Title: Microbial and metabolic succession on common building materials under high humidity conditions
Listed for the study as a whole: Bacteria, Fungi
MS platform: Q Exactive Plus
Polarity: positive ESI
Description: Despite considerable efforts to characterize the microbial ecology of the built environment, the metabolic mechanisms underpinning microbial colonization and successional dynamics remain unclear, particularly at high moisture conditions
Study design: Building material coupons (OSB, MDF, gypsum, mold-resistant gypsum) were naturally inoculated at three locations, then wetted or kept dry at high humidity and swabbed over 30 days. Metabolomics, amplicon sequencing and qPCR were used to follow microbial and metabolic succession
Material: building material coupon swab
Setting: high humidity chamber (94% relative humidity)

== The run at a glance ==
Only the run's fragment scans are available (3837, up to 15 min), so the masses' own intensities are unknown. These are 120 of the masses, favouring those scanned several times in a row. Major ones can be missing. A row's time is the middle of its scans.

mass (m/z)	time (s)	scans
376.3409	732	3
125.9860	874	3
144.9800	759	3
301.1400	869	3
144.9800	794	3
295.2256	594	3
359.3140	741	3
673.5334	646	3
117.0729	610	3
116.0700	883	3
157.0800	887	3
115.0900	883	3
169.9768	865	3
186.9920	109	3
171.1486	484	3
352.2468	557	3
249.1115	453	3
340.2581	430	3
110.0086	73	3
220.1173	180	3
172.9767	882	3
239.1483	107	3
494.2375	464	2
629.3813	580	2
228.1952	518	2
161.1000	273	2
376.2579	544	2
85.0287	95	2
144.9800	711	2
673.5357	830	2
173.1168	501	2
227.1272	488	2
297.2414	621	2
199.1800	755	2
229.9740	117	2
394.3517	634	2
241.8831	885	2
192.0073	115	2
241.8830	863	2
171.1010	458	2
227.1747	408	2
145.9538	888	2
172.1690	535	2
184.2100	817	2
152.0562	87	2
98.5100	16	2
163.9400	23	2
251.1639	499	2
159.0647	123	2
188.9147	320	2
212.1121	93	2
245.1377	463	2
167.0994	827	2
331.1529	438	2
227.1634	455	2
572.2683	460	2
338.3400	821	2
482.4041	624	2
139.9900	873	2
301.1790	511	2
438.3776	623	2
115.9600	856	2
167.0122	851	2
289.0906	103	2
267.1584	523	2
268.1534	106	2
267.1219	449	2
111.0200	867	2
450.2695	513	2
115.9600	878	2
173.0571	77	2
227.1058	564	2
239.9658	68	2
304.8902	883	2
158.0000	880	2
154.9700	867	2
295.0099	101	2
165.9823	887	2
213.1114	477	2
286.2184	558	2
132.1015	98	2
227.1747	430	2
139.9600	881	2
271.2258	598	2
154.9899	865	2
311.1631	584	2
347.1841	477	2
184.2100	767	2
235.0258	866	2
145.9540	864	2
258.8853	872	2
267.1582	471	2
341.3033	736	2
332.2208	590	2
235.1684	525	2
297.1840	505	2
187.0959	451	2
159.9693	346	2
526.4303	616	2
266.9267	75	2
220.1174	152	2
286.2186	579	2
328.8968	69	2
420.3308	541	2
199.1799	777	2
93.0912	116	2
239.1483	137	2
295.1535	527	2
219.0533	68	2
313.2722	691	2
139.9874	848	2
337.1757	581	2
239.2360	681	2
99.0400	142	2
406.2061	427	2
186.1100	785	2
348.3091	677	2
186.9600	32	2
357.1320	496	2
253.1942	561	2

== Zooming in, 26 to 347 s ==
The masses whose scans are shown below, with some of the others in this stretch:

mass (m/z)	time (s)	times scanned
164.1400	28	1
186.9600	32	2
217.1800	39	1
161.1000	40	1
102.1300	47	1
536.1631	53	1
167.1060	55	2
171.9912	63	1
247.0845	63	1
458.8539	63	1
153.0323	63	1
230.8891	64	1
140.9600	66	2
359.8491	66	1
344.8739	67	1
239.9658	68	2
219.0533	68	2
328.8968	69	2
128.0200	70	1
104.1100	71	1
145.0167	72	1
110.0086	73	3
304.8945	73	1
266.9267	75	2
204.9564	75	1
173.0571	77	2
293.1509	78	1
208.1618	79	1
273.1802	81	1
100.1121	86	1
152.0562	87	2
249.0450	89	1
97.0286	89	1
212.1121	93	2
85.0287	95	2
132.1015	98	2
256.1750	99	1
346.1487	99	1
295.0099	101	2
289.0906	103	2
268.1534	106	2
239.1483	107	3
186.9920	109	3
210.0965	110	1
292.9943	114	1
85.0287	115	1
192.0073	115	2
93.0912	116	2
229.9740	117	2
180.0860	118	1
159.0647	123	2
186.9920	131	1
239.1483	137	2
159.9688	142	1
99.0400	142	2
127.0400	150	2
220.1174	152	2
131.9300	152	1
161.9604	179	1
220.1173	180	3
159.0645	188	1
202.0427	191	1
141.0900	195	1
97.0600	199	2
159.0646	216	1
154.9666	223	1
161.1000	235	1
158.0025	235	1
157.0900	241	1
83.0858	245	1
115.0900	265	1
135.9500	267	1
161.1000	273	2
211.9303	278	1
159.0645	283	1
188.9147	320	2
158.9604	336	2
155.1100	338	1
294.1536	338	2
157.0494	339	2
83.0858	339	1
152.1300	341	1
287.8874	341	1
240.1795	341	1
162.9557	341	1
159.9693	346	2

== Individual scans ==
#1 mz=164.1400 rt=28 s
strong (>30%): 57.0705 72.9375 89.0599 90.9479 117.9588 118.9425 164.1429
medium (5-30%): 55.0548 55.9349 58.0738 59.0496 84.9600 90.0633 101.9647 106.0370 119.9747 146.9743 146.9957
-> Ion formula probably C11H18N+. Much of the strong signal is not assigned to this ion.

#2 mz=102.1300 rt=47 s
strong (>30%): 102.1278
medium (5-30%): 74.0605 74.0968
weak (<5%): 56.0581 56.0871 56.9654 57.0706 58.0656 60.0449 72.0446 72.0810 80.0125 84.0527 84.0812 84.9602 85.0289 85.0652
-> Ion C6H16N+, likely [M+H]+ of C6H15N; structure open.

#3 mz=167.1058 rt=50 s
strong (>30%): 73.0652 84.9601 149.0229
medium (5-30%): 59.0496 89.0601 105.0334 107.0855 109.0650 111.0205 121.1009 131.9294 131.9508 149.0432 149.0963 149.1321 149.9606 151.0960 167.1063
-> Ion C10H15O2+, likely [M+H]+ of C10H14O2; structure open. Much of the strong signal is not assigned to this ion.

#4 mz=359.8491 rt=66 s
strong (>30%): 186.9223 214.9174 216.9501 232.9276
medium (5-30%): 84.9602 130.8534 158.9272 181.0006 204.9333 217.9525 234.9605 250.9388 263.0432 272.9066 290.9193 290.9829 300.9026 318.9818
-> Reads as inorganic or metal-containing ion.

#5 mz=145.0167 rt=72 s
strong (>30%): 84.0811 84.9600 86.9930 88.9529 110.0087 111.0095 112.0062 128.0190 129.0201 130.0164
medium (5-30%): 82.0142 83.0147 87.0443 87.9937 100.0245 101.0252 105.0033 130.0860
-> Formula: undetermined. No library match.

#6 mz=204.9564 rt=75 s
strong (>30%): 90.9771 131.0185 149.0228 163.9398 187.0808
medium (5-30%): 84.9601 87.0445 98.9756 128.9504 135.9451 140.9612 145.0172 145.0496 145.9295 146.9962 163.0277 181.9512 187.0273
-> Reads as inorganic or metal-containing ion. A better scan would help confirm this.

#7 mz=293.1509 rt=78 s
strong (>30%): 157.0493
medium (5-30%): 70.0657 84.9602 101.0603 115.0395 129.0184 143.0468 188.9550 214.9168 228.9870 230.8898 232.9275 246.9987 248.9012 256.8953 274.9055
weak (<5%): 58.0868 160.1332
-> Ion formula probably C18H22NaO2+. This ion alone may not settle the call. Much of the strong signal is not assigned to this ion.

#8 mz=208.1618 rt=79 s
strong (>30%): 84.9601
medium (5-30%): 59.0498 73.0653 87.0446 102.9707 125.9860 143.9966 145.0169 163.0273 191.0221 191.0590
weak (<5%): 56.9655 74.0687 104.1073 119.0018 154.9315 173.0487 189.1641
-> Ion formula probably C10H23O4+. The selected precursor is its M+1 isotope peak.

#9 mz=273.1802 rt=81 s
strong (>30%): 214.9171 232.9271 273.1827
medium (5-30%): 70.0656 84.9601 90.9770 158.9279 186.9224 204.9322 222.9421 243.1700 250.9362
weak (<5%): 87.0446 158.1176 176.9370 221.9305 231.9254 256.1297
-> Mass differences fit CH2O to 243.1700. Fragments with one fitting formula: 70.0656 C4H8N+. Formula: undetermined. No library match.

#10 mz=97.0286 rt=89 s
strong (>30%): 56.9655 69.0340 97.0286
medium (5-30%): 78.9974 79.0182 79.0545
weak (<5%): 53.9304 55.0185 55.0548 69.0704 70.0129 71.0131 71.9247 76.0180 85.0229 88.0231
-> Ion formula probably C5H5O2+.

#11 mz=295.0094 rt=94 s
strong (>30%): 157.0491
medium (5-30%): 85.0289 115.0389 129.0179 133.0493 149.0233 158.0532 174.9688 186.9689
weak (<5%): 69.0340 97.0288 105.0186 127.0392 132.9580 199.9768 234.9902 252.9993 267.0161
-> Fragments with one fitting formula: 85.0289 C4H5O2+. Formula candidates: C9H11O9S+, score 0.14. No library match.

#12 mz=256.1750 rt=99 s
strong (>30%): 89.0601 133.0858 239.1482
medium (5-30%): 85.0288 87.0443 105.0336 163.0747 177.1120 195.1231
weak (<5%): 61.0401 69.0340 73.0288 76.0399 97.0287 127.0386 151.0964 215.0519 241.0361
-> [M+NH4]+ of C10H22O6; best candidate, uncertain: pentaethylene glycol, OCCOCCOCCOCCOCCO.
Possible structures for C10H22O6 [M+NH4]+ (probability):
pentaethylene glycol, OCCOCCOCCOCCOCCO (0.66)
something else (0.34)
Peak assignments:
239.1482: C10H23O6+ (loss of NH3)
195.1231: C8H19O5+ (loss of C2H7NO)
177.1120: C8H17O4+
133.0858: C6H13O3+
105.0336: C7H5O+
89.0601: C4H9O2+
87.0443: C4H7O2+
85.0288: C4H5O2+

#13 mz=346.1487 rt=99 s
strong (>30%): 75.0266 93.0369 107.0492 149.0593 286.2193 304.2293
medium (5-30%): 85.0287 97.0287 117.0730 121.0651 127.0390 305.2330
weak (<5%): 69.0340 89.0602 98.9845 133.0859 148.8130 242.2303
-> Ion C15H24NO8+, likely [M+NH4]+ of C15H20O8; structure open. Much of the strong signal is not assigned to this ion.

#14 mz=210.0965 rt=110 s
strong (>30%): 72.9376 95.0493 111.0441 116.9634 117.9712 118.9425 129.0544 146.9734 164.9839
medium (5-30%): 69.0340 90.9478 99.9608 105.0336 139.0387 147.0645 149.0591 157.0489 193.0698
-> Ion C7H16NO6+, likely [M+NH4]+ of C7H12O6; structure open. Much of the strong signal is not assigned to this ion.

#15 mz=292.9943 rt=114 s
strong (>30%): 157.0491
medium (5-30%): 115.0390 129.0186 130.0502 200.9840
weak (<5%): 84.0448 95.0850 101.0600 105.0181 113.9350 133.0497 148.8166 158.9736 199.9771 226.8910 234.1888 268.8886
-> Fragments with one fitting formula: 115.0390 C5H7O3+. Formula candidates: C7H12NaO7P2+, score 0.36. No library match.

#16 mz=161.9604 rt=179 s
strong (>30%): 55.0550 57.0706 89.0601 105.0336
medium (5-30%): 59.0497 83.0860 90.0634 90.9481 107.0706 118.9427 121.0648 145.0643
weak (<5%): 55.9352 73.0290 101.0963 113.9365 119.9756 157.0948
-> Formula: undetermined. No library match.

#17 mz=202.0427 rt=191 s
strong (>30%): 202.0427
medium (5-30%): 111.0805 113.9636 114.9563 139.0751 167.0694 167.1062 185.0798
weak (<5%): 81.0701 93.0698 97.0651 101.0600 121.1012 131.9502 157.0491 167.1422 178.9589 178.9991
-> Formula: undetermined. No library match.

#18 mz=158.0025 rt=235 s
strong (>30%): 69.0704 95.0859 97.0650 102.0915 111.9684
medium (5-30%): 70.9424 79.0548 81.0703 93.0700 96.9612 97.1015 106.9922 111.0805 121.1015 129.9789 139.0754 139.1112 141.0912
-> Formula: undetermined. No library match.

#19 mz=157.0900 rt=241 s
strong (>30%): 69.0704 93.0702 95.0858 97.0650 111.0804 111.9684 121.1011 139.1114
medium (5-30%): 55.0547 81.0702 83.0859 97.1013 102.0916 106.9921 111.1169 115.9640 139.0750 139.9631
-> Formula: undetermined. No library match.

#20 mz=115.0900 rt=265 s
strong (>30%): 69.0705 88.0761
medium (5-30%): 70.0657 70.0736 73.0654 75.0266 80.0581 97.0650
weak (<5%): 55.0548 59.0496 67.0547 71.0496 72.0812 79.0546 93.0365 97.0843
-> Formula: undetermined. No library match.

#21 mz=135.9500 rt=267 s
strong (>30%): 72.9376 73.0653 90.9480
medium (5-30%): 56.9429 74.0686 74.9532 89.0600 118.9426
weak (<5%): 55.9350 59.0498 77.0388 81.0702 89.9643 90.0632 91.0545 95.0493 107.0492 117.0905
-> Formula: undetermined. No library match.

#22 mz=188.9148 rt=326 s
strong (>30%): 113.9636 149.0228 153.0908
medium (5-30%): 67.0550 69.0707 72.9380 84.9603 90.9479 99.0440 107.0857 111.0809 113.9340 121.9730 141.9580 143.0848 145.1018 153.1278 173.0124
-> Formula: undetermined. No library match.

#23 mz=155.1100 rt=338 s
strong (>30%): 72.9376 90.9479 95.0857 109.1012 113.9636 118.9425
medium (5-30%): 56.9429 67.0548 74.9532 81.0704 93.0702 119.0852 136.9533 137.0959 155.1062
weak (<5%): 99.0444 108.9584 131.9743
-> Formula: undetermined. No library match.

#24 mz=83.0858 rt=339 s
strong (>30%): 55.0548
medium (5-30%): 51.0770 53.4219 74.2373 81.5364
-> Ion formula C6H11+; adduct and structure open. A better scan would help confirm this.
Peak assignments:
55.0548: C4H7+ (loss of C2H4)

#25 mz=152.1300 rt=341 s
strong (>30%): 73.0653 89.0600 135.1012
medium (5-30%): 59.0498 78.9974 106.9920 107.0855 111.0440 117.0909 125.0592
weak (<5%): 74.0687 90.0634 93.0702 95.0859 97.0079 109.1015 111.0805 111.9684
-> Fragments with one fitting formula: 107.0855 C8H11+. Formula: undetermined. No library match.

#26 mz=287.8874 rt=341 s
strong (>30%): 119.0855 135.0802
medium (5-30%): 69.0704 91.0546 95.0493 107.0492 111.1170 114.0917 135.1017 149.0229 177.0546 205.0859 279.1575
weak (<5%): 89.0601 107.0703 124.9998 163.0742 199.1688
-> Fragments with one fitting formula: 69.0704 C5H9+. Formula: undetermined. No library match.

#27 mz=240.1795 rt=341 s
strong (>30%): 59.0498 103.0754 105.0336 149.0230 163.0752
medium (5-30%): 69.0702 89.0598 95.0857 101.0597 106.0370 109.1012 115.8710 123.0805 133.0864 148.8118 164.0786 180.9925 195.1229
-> Ion formula C10H26NO5+; adduct and structure open.

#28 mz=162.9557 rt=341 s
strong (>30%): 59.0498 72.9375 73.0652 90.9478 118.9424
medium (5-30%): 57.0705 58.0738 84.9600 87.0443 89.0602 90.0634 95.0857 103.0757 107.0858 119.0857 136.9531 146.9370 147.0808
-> Formula: undetermined. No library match.

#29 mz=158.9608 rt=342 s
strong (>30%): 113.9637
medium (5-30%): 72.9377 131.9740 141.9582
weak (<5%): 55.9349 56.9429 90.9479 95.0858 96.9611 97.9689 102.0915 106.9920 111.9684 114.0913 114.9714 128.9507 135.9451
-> Reads as inorganic or metal-containing ion.

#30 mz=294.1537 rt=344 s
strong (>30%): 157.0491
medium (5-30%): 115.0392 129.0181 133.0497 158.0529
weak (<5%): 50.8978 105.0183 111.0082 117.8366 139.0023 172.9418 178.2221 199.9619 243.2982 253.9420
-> [M+NH4]+ of C12H20O7, probably Triethyl citrate, CCOC(=O)CC(O)(CC(=O)OCC)C(=O)OCC.
Possible structures for C12H20O7 [M+NH4]+ (probability):
Triethyl citrate, CCOC(=O)CC(O)(CC(=O)OCC)C(=O)OCC (0.88)
something else (0.12)
Peak assignments:
157.0491: C7H9O4+
133.0497: C5H9O4+
129.0181: C5H5O4+
115.0392: C5H7O3+

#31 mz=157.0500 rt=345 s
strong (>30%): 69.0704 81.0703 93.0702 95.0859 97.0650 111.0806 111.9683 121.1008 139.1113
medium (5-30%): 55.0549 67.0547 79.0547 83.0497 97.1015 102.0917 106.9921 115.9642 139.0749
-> Ion formula probably C7H9O4+. This ion alone may not settle the call. Much of the strong signal is not assigned to this ion.

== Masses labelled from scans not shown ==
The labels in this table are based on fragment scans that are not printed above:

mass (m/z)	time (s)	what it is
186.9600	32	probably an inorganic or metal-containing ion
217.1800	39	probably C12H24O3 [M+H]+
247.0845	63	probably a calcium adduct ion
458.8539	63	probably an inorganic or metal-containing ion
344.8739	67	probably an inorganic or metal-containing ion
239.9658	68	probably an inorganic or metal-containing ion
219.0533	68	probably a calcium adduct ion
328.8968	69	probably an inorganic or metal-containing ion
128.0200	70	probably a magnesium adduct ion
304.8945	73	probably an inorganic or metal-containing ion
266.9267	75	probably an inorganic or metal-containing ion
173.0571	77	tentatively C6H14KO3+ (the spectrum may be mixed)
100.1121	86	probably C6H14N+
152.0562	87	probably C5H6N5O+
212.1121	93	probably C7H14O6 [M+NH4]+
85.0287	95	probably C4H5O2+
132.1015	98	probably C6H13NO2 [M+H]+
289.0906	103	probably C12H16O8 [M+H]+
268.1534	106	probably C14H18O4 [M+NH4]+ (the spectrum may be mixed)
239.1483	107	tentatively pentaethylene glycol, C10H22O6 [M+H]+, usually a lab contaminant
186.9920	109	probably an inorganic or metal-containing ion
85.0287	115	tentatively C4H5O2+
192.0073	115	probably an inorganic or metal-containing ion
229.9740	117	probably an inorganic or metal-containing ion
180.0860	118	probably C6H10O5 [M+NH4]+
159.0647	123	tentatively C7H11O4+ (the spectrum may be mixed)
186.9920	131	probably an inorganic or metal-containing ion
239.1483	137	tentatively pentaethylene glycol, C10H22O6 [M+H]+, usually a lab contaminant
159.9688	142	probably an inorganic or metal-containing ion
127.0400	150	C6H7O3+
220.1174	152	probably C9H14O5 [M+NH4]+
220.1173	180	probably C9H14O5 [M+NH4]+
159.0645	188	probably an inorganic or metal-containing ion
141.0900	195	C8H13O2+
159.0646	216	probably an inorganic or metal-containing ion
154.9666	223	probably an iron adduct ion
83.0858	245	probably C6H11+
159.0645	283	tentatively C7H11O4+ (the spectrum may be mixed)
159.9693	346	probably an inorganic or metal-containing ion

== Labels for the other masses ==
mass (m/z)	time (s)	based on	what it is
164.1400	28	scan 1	tentatively C11H18N+ (the spectrum may be mixed)
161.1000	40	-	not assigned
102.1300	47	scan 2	probably C6H15N [M+H]+
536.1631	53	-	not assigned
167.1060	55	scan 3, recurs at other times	probably C10H14O2 [M+H]+ (the spectrum may be mixed) (perhaps background, or a peak's tail)
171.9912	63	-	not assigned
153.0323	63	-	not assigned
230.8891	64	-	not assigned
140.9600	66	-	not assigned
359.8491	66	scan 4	probably an inorganic or metal-containing ion
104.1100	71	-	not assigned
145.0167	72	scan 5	not assigned
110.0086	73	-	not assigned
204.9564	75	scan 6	probably an inorganic or metal-containing ion
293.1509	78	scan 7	tentatively C18H22NaO2+ (the spectrum may be mixed)
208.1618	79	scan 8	perhaps an isotope peak of C10H23O4+
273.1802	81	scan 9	not assigned
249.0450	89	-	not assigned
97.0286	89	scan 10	tentatively C5H5O2+
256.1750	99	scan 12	tentatively pentaethylene glycol, C10H22O6 [M+NH4]+, usually a lab contaminant
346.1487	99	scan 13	probably C15H20O8 [M+NH4]+ (the spectrum may be mixed)
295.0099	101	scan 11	not assigned
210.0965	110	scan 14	probably C7H12O6 [M+NH4]+ (the spectrum may be mixed)
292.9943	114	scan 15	not assigned
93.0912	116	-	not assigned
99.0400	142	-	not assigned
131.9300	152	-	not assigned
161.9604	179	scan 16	not assigned
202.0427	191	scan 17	not assigned
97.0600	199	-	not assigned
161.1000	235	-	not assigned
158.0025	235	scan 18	not assigned
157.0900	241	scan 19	not assigned
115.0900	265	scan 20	not assigned
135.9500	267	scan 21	not assigned
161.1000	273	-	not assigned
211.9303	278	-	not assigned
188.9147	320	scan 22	not assigned
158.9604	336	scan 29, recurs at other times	probably an inorganic or metal-containing ion (perhaps background, or a peak's tail)
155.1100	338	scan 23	not assigned
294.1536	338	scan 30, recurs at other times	likely Triethyl citrate, C12H20O7 [M+NH4]+, usually a lab contaminant (perhaps background, or a peak's tail)
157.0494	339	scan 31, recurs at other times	tentatively C7H9O4+ (the spectrum may be mixed) (perhaps background, or a peak's tail)
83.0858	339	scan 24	probably C6H11+
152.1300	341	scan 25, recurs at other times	not assigned (perhaps background, or a peak's tail)
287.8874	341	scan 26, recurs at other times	not assigned (perhaps background, or a peak's tail)
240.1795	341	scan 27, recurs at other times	probably C10H26NO5+ (perhaps background, or a peak's tail)
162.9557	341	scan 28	not assigned